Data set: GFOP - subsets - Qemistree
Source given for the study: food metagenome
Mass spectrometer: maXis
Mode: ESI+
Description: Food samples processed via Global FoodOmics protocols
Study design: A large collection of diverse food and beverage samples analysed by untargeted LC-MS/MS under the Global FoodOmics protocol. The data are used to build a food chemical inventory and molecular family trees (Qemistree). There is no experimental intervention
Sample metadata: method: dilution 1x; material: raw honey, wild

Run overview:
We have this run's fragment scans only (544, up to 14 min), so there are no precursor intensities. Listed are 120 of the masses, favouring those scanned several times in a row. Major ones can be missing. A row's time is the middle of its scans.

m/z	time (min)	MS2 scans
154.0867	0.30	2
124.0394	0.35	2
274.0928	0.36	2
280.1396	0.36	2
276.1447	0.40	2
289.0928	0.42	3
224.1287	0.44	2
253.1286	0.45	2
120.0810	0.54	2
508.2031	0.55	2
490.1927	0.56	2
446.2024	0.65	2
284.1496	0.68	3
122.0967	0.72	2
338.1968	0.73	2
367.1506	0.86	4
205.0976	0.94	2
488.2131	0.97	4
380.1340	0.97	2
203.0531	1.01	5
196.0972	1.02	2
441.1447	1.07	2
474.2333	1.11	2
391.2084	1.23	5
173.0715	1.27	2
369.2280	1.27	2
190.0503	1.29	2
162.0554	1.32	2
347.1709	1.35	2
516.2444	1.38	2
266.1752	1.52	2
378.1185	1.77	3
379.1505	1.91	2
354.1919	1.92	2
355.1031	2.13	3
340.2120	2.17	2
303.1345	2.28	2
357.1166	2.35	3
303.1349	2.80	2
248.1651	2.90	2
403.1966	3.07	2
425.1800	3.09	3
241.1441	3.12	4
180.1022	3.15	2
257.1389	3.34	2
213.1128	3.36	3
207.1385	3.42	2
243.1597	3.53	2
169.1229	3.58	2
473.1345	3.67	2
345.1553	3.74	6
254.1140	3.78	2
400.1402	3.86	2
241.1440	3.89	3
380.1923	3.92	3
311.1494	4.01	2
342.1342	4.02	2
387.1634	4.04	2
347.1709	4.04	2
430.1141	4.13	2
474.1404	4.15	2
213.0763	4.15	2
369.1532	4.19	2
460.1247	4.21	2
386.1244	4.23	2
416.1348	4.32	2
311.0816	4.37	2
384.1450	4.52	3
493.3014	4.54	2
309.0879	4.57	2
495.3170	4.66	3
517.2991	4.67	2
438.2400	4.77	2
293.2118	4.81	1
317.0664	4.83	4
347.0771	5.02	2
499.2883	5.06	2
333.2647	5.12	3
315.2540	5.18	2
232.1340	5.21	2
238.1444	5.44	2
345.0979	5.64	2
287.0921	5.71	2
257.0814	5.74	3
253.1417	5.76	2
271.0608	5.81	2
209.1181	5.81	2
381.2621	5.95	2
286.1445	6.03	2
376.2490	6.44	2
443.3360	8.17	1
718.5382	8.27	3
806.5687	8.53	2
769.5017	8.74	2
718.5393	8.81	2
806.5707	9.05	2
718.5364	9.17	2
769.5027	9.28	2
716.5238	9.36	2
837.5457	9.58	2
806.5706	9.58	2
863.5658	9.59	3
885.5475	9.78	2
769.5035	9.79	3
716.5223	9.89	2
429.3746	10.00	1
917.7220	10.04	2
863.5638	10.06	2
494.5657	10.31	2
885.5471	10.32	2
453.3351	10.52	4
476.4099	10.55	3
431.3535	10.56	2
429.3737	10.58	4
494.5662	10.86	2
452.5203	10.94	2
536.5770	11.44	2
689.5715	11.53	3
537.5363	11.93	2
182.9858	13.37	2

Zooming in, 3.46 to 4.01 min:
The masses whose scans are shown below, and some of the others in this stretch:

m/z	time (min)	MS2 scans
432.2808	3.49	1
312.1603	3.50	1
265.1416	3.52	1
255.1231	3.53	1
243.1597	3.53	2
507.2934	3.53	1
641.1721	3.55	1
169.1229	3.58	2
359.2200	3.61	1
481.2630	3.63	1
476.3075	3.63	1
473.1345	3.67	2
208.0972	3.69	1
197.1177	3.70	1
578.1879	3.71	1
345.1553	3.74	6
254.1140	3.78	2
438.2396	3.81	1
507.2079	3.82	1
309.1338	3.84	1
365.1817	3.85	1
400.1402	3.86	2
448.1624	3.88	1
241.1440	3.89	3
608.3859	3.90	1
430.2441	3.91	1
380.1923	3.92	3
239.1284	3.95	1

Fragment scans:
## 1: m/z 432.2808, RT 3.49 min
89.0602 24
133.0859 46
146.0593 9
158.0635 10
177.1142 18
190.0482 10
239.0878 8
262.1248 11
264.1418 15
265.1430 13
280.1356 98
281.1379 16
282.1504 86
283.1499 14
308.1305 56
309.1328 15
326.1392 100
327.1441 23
Tentative composition C18H42NO10+. This scan alone may not settle the call.

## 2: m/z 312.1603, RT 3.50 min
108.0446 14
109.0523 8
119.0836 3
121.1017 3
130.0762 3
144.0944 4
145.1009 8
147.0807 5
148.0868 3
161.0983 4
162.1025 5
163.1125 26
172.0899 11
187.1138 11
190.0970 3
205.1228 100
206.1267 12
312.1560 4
Likely formula C19H21NO3 ([M+H]+, ion C19H22NO3+). Confidence 0.80.
Fragment ions:
  108.0446 C6H6NO+
  145.1009 C11H13+
  147.0807 C10H11O+
  163.1125 C11H15O+
  205.1228 C13H17O2+

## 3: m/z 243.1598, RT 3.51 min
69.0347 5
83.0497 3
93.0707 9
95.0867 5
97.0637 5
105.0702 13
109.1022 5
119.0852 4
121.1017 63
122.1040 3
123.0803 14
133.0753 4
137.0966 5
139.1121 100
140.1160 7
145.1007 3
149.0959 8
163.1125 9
Level 3: related to the [M+H-H2O]+ ion of Sebacic acid, O=C(O)CCCCCCCCC(=O)O, with +C3H6O (+58.0419 Da). That gives C13H23O4+. The formula is firmer than the structure.
Fragment ions:
  83.0497 C5H7O+
  93.0707 C7H9+
  95.0867 C7H11+
  119.0852 C9H11+
  121.1017 C9H13+
  137.0966 C9H13O+
  139.1121 C9H15O+
  149.0959 C10H13O+

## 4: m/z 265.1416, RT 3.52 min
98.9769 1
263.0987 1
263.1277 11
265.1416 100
Composition C13H22NaO4+; not identified further. This ion alone may not settle the call.

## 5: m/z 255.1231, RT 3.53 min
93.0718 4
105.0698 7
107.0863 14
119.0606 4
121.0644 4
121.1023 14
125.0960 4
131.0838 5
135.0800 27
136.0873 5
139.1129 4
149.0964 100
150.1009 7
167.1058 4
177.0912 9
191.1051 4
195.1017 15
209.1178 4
Likely formula C13H18O5 ([M+H]+, ion C13H19O5+). Confidence 0.87.
Chance of each structure for C13H18O5 [M+H]+:
  0.25 3,4-dimethyl-5-carboxyethyl-2-furanbutanoic acid, Cc1c(CCCC(=O)O)oc(CCC(=O)O)c1C
  0.11 4-methyl-5-carboxyethyl-2-furanpentanoic acid, Cc1cc(CCCCC(=O)O)oc1CCC(=O)O
  0.09 CC1CCC2CC(=O)OC3OC4CCC1C23OO4
  0.05 CC12CCC3CCCC4CC(=O)OC(O1)C34OO2
  0.04 CC12OCCC3(CCCC4CC(=O)OCC43O1)O2
  0.46 something else
Fragment ions:
  105.0698 C8H9+
  107.0863 C8H11+
  121.1023 C9H13+
  125.0960 C8H13O+
  135.0800 C9H11O+
  139.1129 C9H15O+
  149.0964 C10H13O+
  177.0912 C11H13O2+
  195.1017 C11H15O3+
  209.1178 C12H17O3+

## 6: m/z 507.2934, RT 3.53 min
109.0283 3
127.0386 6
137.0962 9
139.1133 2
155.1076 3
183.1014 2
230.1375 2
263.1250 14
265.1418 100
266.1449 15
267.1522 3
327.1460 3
Tentative composition C26H44NaO8+. Confidence 0.77.
Fragment ions:
  127.0386 C6H7O3+
  137.0962 C9H13O+
  263.1250 C13H20NaO4+
  265.1418 C13H22NaO4+

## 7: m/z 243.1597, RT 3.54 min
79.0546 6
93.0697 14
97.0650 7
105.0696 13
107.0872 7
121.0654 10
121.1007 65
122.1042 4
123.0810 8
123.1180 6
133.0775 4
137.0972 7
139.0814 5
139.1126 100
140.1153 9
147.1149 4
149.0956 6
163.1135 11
Likely formula C13H22O4 ([M+H]+, ion C13H23O4+). Confidence 0.92.
Fragment ions:
  79.0546 C6H7+
  93.0697 C7H9+
  97.0650 C6H9O+
  105.0696 C8H9+
  121.0654 C8H9O+
  121.1007 C9H13+
  123.0810 C8H11O+
  123.1180 C9H15+
  137.0972 C9H13O+
  139.1126 C9H15O+
  149.0956 C10H13O+

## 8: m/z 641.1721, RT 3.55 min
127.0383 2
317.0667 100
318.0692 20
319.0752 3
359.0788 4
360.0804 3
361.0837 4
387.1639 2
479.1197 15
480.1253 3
Composition C28H33O17+; not identified further. Confidence 1.00. Likely class: Flavonoids.
Fragment ions:
  317.0667 C16H13O7+
  479.1197 C22H23O12+

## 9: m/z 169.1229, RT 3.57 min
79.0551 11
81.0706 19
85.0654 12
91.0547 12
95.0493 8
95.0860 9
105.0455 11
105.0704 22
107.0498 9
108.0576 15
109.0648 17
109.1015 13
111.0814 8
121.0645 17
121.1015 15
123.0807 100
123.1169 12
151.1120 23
Likely formula C10H16O2 ([M+H]+, ion C10H17O2+). Confidence 0.92.
Chance of each structure for C10H16O2 [M+H]+:
  0.35 4-(hydroxymethyl)-3,5,5-trimethylcyclohex-2-en-1-one, CC1=CC(=O)CC(C)(C)C1CO
  0.04 5-(hydroxymethyl)-2,3,4,4-tetramethylcyclopent-2-en-1-one, CC1=C(C)C(C)(C)C(CO)C1=O
  0.03 CC(C)C1=CC(=O)C(C)C1CO
  0.58 something else
Fragment ions:
  79.0551 C6H7+
  81.0706 C6H9+
  85.0654 C5H9O+
  91.0547 C7H7+
  95.0493 C6H7O+
  95.0860 C7H11+
  105.0704 C8H9+
  107.0498 C7H7O+
  108.0576 C7H8O+•
  109.0648 C7H9O+
  109.1015 C8H13+
  111.0814 C7H11O+
  121.0645 C8H9O+
  121.1015 C9H13+
  123.0807 C8H11O+
  123.1169 C9H15+
  151.1120 C10H15O+

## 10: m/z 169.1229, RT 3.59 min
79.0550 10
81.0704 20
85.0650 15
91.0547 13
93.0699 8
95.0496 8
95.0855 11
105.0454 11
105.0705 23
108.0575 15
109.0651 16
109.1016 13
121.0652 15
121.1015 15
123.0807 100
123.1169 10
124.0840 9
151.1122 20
Likely formula C10H16O2 ([M+H]+, ion C10H17O2+). Confidence 0.92.
Chance of each structure for C10H16O2 [M+H]+:
  0.35 4-(hydroxymethyl)-3,5,5-trimethylcyclohex-2-en-1-one, CC1=CC(=O)CC(C)(C)C1CO
  0.04 5-(hydroxymethyl)-2,3,4,4-tetramethylcyclopent-2-en-1-one, CC1=C(C)C(C)(C)C(CO)C1=O
  0.03 CC(C)C1=CC(=O)C(C)C1CO
  0.58 something else
Fragment ions:
  79.0550 C6H7+
  81.0704 C6H9+
  85.0650 C5H9O+
  91.0547 C7H7+
  93.0699 C7H9+
  95.0496 C6H7O+
  95.0855 C7H11+
  105.0705 C8H9+
  108.0575 C7H8O+•
  109.0651 C7H9O+
  109.1016 C8H13+
  121.0652 C8H9O+
  121.1015 C9H13+
  123.0807 C8H11O+
  123.1169 C9H15+
  151.1122 C10H15O+

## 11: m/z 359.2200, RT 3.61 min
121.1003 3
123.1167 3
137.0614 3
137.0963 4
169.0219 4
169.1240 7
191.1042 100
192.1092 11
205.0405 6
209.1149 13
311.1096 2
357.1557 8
Elutes with scan 9, and together they fit one molecule, C10H16O2, as [M+H]+ there and [2M+Na]+ here. So this ion is probably C20H32NaO4+.
Fragment ions:
  137.0963 C9H13O+
  191.1042 C10H16NaO2+
  209.1149 C10H18NaO3+

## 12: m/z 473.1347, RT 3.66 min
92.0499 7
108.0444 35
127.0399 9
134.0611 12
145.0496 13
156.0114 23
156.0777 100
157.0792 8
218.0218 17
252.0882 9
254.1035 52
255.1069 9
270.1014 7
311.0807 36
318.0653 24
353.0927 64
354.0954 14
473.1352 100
Likely formula C18H24N4O9S ([M+H]+, ion C18H25N4O9S+). Confidence 1.00. Likely class: Benzene and substituted derivatives.
Chance of each structure for C18H24N4O9S [M+H]+:
  0.18 COc1cc(NS(=O)(=O)c2ccc(NC3OC(CO)C(O)C(O)C3O)cc2)nc(OC)n1 (in silico)
  0.82 something else
Fragment ions:
  92.0499 C6H6N+
  108.0444 C6H6NO+
  127.0399 C6H7O3+
  134.0611 C8H8NO+
  145.0496 C6H9O4+
  156.0114 C6H6NO2S+
  156.0777 C6H10N3O2+
  254.1035 C12H16NO5+
  270.1014 C9H20NO6S+
  318.0653 C12H16NO7S+
  353.0927 C14H17N4O5S+
  473.1352 C18H25N4O9S+ (precursor)

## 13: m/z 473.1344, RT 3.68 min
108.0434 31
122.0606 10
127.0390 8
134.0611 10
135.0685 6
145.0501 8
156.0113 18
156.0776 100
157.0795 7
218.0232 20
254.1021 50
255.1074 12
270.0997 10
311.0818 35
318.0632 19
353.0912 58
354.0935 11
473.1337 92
Likely formula C18H24N4O9S ([M+H]+, ion C18H25N4O9S+). Confidence 1.00. Likely class: Benzene and substituted derivatives.
Chance of each structure for C18H24N4O9S [M+H]+:
  0.18 COc1cc(NS(=O)(=O)c2ccc(NC3OC(CO)C(O)C(O)C3O)cc2)nc(OC)n1 (in silico)
  0.82 something else
Fragment ions:
  108.0434 C4H4N4+•
  122.0606 C7H8NO+
  127.0390 C6H7O3+
  134.0611 C8H8NO+
  145.0501 C6H9O4+
  156.0113 C6H6NO2S+
  156.0776 C6H10N3O2+
  254.1021 C12H16NO5+
  311.0818 C12H15N4O4S+
  318.0632 C10H14N4O6S+•
  473.1337 C18H25N4O9S+ (precursor)

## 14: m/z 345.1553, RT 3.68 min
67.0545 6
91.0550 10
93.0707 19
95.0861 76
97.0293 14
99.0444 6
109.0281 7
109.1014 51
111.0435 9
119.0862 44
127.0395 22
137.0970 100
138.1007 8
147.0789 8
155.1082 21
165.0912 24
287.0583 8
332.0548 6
Composition C16H25O8+; not identified further. Confidence 0.97.
Fragment ions:
  67.0545 C5H7+
  91.0550 C7H7+
  93.0707 C7H9+
  95.0861 C7H11+
  97.0293 C5H5O2+
  99.0444 C5H7O2+
  109.0281 C6H5O2+
  109.1014 C8H13+
  111.0435 C6H7O2+
  119.0862 C9H11+
  127.0395 C6H7O3+
  137.0970 C9H13O+
  165.0912 C10H13O2+

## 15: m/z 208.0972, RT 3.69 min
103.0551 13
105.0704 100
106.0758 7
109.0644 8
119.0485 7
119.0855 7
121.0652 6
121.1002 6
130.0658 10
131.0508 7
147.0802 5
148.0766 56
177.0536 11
Likely formula C11H13NO3 ([M+H]+, ion C11H14NO3+). Confidence 0.87.
Chance of each structure for C11H13NO3 [M+H]+:
  0.22 methyl 2-oxo-2-(2-phenylethylamino)acetate, COC(=O)C(=O)NCCc1ccccc1
  0.14 3-oxo-3-(2-phenylethylamino)propanoic acid, O=C(O)CC(=O)NCCc1ccccc1 (in silico)
  0.64 something else
Fragment ions:
  103.0551 C8H7+
  105.0704 C8H9+
  109.0644 C7H9O+
  119.0485 C8H7O+
  119.0855 C9H11+
  121.0652 C8H9O+
  130.0658 C9H8N+
  147.0802 C10H11O+
  148.0766 C9H10NO+

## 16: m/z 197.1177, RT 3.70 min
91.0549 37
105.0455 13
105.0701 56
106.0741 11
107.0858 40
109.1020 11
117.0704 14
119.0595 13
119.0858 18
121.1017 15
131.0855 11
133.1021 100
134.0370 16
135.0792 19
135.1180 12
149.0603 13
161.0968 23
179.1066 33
Putatively Loliolide (C11H16O3, [M+H]+): CC1(C)CC(O)CC2(C)OC(=O)C=C12.
Fragment ions:
  91.0549 C7H7+
  105.0701 C8H9+
  107.0858 C8H11+
  109.1020 C8H13+
  117.0704 C9H9+
  119.0858 C9H11+
  131.0855 C10H11+
  133.1021 C10H13+
  135.1180 C10H15+
  161.0968 C11H13O+
  179.1066 C11H15O2+

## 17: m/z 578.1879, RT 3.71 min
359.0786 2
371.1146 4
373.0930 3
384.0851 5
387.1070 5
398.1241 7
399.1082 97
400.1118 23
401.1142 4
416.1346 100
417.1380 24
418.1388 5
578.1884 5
Likely formula C27H31NO13 ([M+H]+, ion C27H32NO13+). Confidence 0.70.
Fragment ions:
  387.1070 C20H19O8+
  398.1241 C21H20NO7+
  399.1082 C21H19O8+
  416.1346 C21H22NO8+
  578.1884 C27H32NO13+ (precursor)

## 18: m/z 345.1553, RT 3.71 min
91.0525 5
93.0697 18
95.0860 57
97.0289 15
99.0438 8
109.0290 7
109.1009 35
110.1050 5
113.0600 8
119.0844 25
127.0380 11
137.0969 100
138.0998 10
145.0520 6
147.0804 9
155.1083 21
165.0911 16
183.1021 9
Likely formula C16H24O8 ([M+H]+, ion C16H25O8+). Confidence 0.71.
Fragment ions:
  93.0697 C7H9+
  95.0860 C7H11+
  97.0289 C5H5O2+
  99.0438 C5H7O2+
  109.0290 C6H5O2+
  109.1009 C8H13+
  113.0600 C6H9O2+
  137.0969 C9H13O+
  147.0804 C10H11O+
  165.0911 C10H13O2+
  183.1021 C10H15O3+

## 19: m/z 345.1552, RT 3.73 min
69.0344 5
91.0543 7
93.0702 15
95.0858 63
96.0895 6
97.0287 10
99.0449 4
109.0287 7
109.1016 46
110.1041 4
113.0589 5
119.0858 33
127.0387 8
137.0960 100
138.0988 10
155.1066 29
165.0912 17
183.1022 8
Likely formula C16H24O8 ([M+H]+, ion C16H25O8+). Confidence 0.71.
Fragment ions:
  69.0344 C4H5O+
  91.0543 C7H7+
  93.0702 C7H9+
  95.0858 C7H11+
  97.0287 C5H5O2+
  99.0449 C5H7O2+
  109.0287 C6H5O2+
  109.1016 C8H13+
  119.0858 C9H11+
  127.0387 C6H7O3+
  137.0960 C9H13O+
  155.1066 C9H15O2+
  165.0912 C10H13O2+
  183.1022 C10H15O3+

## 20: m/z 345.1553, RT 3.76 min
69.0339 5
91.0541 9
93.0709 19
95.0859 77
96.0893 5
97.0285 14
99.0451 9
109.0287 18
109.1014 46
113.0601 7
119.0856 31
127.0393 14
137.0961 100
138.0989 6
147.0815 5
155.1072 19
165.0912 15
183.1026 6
Likely formula C16H24O8 ([M+H]+, ion C16H25O8+). Confidence 0.71.
Fragment ions:
  69.0339 C4H5O+
  91.0541 C7H7+
  93.0709 C7H9+
  95.0859 C7H11+
  97.0285 C5H5O2+
  99.0451 C5H7O2+
  109.0287 C6H5O2+
  109.1014 C8H13+
  113.0601 C6H9O2+
  119.0856 C9H11+
  127.0393 C6H7O3+
  137.0961 C9H13O+
  147.0815 C10H11O+
  155.1072 C9H15O2+
  165.0912 C10H13O2+
  183.1026 C10H15O3+

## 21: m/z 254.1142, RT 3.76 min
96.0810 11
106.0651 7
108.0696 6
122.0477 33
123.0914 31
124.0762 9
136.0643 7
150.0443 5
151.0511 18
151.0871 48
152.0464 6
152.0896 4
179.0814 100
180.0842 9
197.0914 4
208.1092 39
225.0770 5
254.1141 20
Likely formula C11H15N3O4 ([M+H]+, ion C11H16N3O4+). Confidence 0.96. Likely class: Carboxylic acids and derivatives.
Fragment ions:
  96.0810 C6H10N+
  106.0651 C7H8N+
  122.0477 C6H6N2O+•
  123.0914 C7H11N2+
  124.0762 C7H10NO+
  151.0511 C7H7N2O2+
  151.0871 C8H11N2O+
  152.0464 C6H6N3O2+
  179.0814 C9H11N2O2+
  208.1092 C10H14N3O2+
  254.1141 C11H16N3O4+ (precursor)

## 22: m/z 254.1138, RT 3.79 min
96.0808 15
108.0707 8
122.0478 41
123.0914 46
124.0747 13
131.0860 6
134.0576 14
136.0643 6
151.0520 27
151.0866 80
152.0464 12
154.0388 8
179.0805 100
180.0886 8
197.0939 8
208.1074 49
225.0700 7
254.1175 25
Neutral losses: CH2O2 to 208.1074, C2H5NO2 to 179.0805. Fragments with one fitting formula: 151.0866 C8H11N2O+, 131.0860 C10H11+, 123.0914 C7H11N2+, 96.0808 C6H10N+. No confident formula. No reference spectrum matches.

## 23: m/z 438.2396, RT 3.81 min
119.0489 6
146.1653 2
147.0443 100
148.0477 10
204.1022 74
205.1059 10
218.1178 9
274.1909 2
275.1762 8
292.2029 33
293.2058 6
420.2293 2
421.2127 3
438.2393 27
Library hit: Dicoumaroyl Spermidine; C25H31N3O4; [M+H]+; O=C(C=Cc1ccc(O)cc1)NCCCCNCCCNC(=O)C=Cc1ccc(O)cc1. Compound class: Benzenoids / Benzene and substituted derivatives.
Fragment ions:
  119.0489 C8H7O+ (*C=Cc1ccc(O)cc1)
  146.1653 C7H20N3+
  147.0443 C9H7O2+ coumaroyl acylium
  204.1022 C12H14NO2+ (*CCCNC(=O)C=Cc1ccc(O)cc1)
  275.1762 C16H23N2O2+
  292.2029 C16H26N3O2+
  421.2127 C25H29N2O4+
  438.2393 C25H32N3O4+ (precursor)

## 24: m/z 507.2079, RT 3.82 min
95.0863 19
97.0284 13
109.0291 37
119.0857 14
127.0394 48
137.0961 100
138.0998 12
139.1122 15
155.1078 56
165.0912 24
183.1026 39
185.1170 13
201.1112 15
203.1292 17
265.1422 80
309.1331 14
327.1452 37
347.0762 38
Tentative composition C22H35O13+. Confidence 0.54.
Fragment ions:
  95.0863 C7H11+
  97.0284 C5H5O2+
  109.0291 C6H5O2+
  119.0857 C9H11+
  127.0394 C6H7O3+
  137.0961 C9H13O+
  139.1122 C9H15O+
  155.1078 C9H15O2+
  165.0912 C10H13O2+
  183.1026 C10H15O3+
  185.1170 C10H17O3+
  309.1331 C16H21O6+
  327.1452 C16H23O7+

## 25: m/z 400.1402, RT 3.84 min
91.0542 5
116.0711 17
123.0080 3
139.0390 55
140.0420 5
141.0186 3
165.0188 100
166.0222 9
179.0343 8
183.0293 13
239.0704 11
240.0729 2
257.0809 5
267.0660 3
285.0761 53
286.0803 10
Likely formula C21H21NO7 ([M+H]+, ion C21H22NO7+). Confidence 0.88. Likely class: Flavonoids.
Fragment ions:
  91.0542 C7H7+
  116.0711 C5H10NO2+
  139.0390 C7H7O3+
  165.0188 C8H5O4+
  179.0343 C9H7O4+
  183.0293 C8H7O5+
  239.0704 C15H11O3+
  257.0809 C15H13O4+
  285.0761 C16H13O5+

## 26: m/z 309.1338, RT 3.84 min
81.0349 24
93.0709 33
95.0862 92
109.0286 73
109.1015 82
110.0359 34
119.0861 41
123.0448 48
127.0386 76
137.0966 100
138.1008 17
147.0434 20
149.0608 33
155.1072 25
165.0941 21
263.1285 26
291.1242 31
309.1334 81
Likely formula C16H20O6 ([M+H]+, ion C16H21O6+). Confidence 0.88.
Fragment ions:
  93.0709 C7H9+
  95.0862 C7H11+
  109.0286 C6H5O2+
  109.1015 C8H13+
  110.0359 C6H6O2+•
  119.0861 C9H11+
  123.0448 C7H7O2+
  127.0386 C6H7O3+
  137.0966 C9H13O+
  147.0434 C9H7O2+
  149.0608 C9H9O2+
  155.1072 C9H15O2+
  263.1285 C15H19O4+
  291.1242 C16H19O5+
  309.1334 C16H21O6+ (precursor)

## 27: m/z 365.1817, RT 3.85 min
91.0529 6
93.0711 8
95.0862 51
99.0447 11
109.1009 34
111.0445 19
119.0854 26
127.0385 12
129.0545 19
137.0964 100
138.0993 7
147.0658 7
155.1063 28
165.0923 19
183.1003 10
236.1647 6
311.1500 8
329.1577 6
Likely formula C16H28O9 ([M+H]+, ion C16H29O9+). Confidence 0.81.
Chance of each structure for C16H28O9 [M+H]+:
  0.12 CC(=CCCC(C)CC(=O)O)C(=O)OCC(O)C(O)C(O)C(O)CO (in silico)
  0.88 something else
Fragment ions:
  95.0862 C7H11+
  99.0447 C5H7O2+
  109.1009 C8H13+
  111.0445 C6H7O2+
  119.0854 C9H11+
  127.0385 C6H7O3+
  129.0545 C6H9O3+
  137.0964 C9H13O+
  147.0658 C6H11O4+
  155.1063 C9H15O2+
  165.0923 C10H13O2+
  311.1500 C16H23O6+

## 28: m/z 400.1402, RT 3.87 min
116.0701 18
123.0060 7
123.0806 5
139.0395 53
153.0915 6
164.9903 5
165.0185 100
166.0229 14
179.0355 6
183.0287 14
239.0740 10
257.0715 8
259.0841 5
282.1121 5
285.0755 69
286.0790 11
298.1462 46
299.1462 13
Likely formula C21H21NO7 ([M+H]+, ion C21H22NO7+). Confidence 0.85.
Fragment ions:
  116.0701 C5H10NO2+
  123.0806 C8H11O+
  139.0395 C7H7O3+
  153.0915 C9H13O2+
  165.0185 C8H5O4+
  183.0287 C8H7O5+
  282.1121 C17H16NO3+
  285.0755 C16H13O5+

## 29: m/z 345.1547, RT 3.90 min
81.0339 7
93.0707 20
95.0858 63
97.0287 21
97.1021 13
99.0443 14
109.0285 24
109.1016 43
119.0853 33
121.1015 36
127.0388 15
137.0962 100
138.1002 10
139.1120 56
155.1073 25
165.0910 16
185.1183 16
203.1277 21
Likely formula C16H24O8 ([M+H]+, ion C16H25O8+). Confidence 0.73.
Fragment ions:
  81.0339 C5H5O+
  93.0707 C7H9+
  95.0858 C7H11+
  97.0287 C5H5O2+
  97.1021 C7H13+
  99.0443 C5H7O2+
  109.0285 C6H5O2+
  109.1016 C8H13+
  119.0853 C9H11+
  121.1015 C9H13+
  127.0388 C6H7O3+
  137.0962 C9H13O+
  139.1120 C9H15O+
  155.1073 C9H15O2+
  165.0910 C10H13O2+
  185.1183 C10H17O3+
  203.1277 C10H19O4+

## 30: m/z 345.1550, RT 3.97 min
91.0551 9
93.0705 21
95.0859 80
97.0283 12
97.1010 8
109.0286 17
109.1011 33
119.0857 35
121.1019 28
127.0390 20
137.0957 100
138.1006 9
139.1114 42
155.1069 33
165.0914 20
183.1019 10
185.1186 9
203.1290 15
Likely formula C16H24O8 ([M+H]+, ion C16H25O8+). Confidence 0.73.
Fragment ions:
  91.0551 C7H7+
  93.0705 C7H9+
  95.0859 C7H11+
  97.0283 C5H5O2+
  97.1010 C7H13+
  109.0286 C6H5O2+
  109.1011 C8H13+
  119.0857 C9H11+
  121.1019 C9H13+
  127.0390 C6H7O3+
  137.0957 C9H13O+
  139.1114 C9H15O+
  155.1069 C9H15O2+
  165.0914 C10H13O2+
  183.1019 C10H15O3+
  185.1186 C10H17O3+
  203.1290 C10H19O4+

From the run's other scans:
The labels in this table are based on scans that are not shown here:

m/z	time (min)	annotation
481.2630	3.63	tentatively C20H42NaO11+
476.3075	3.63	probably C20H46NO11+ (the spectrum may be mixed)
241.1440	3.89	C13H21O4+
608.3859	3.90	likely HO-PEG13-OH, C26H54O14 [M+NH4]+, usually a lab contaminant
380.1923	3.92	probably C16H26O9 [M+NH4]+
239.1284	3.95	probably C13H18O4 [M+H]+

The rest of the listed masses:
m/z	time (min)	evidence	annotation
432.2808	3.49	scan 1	tentatively C18H42NO10+
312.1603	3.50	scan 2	probably C19H21NO3 [M+H]+
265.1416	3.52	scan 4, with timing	probably [M+Na]+ of the molecule that gives 243.1597 (C13H22O4)
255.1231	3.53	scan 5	probably C13H18O5 [M+H]+
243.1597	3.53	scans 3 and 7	probably C13H22O4 [M+H]+
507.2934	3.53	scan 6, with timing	probably [2M+Na]+ of the molecule that gives 243.1597 (C13H22O4)
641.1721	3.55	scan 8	C28H33O17+
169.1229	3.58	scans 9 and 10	probably C10H16O2 [M+H]+
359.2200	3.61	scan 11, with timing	probably [2M+Na]+ of the molecule that gives 169.1229 (C10H16O2)
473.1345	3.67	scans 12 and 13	probably C18H24N4O9S [M+H]+
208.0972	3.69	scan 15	probably C11H13NO3 [M+H]+
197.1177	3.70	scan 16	putatively Loliolide, C11H16O3 [M+H]+
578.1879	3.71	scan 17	probably C27H31NO13 [M+H]+
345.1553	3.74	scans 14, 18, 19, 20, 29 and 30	probably C16H24O8 [M+H]+
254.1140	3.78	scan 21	probably C11H15N3O4 [M+H]+
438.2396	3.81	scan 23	putatively Dicoumaroyl Spermidine, C25H31N3O4 [M+H]+
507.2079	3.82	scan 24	tentatively C22H35O13+
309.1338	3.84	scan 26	probably C16H20O6 [M+H]+
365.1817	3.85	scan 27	probably C16H28O9 [M+H]+
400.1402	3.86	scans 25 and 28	probably C21H21NO7 [M+H]+
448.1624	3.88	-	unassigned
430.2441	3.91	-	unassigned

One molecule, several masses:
- At 3.53 min, 3 masses probably come from one molecule, C13H22O4: 243.1597 [M+H]+, 265.1416 [M+Na]+ and 507.2934 [2M+Na]+.
- At 3.58 min, 2 masses probably come from one molecule, C10H16O2: 169.1229 [M+H]+ and 359.2200 [2M+Na]+.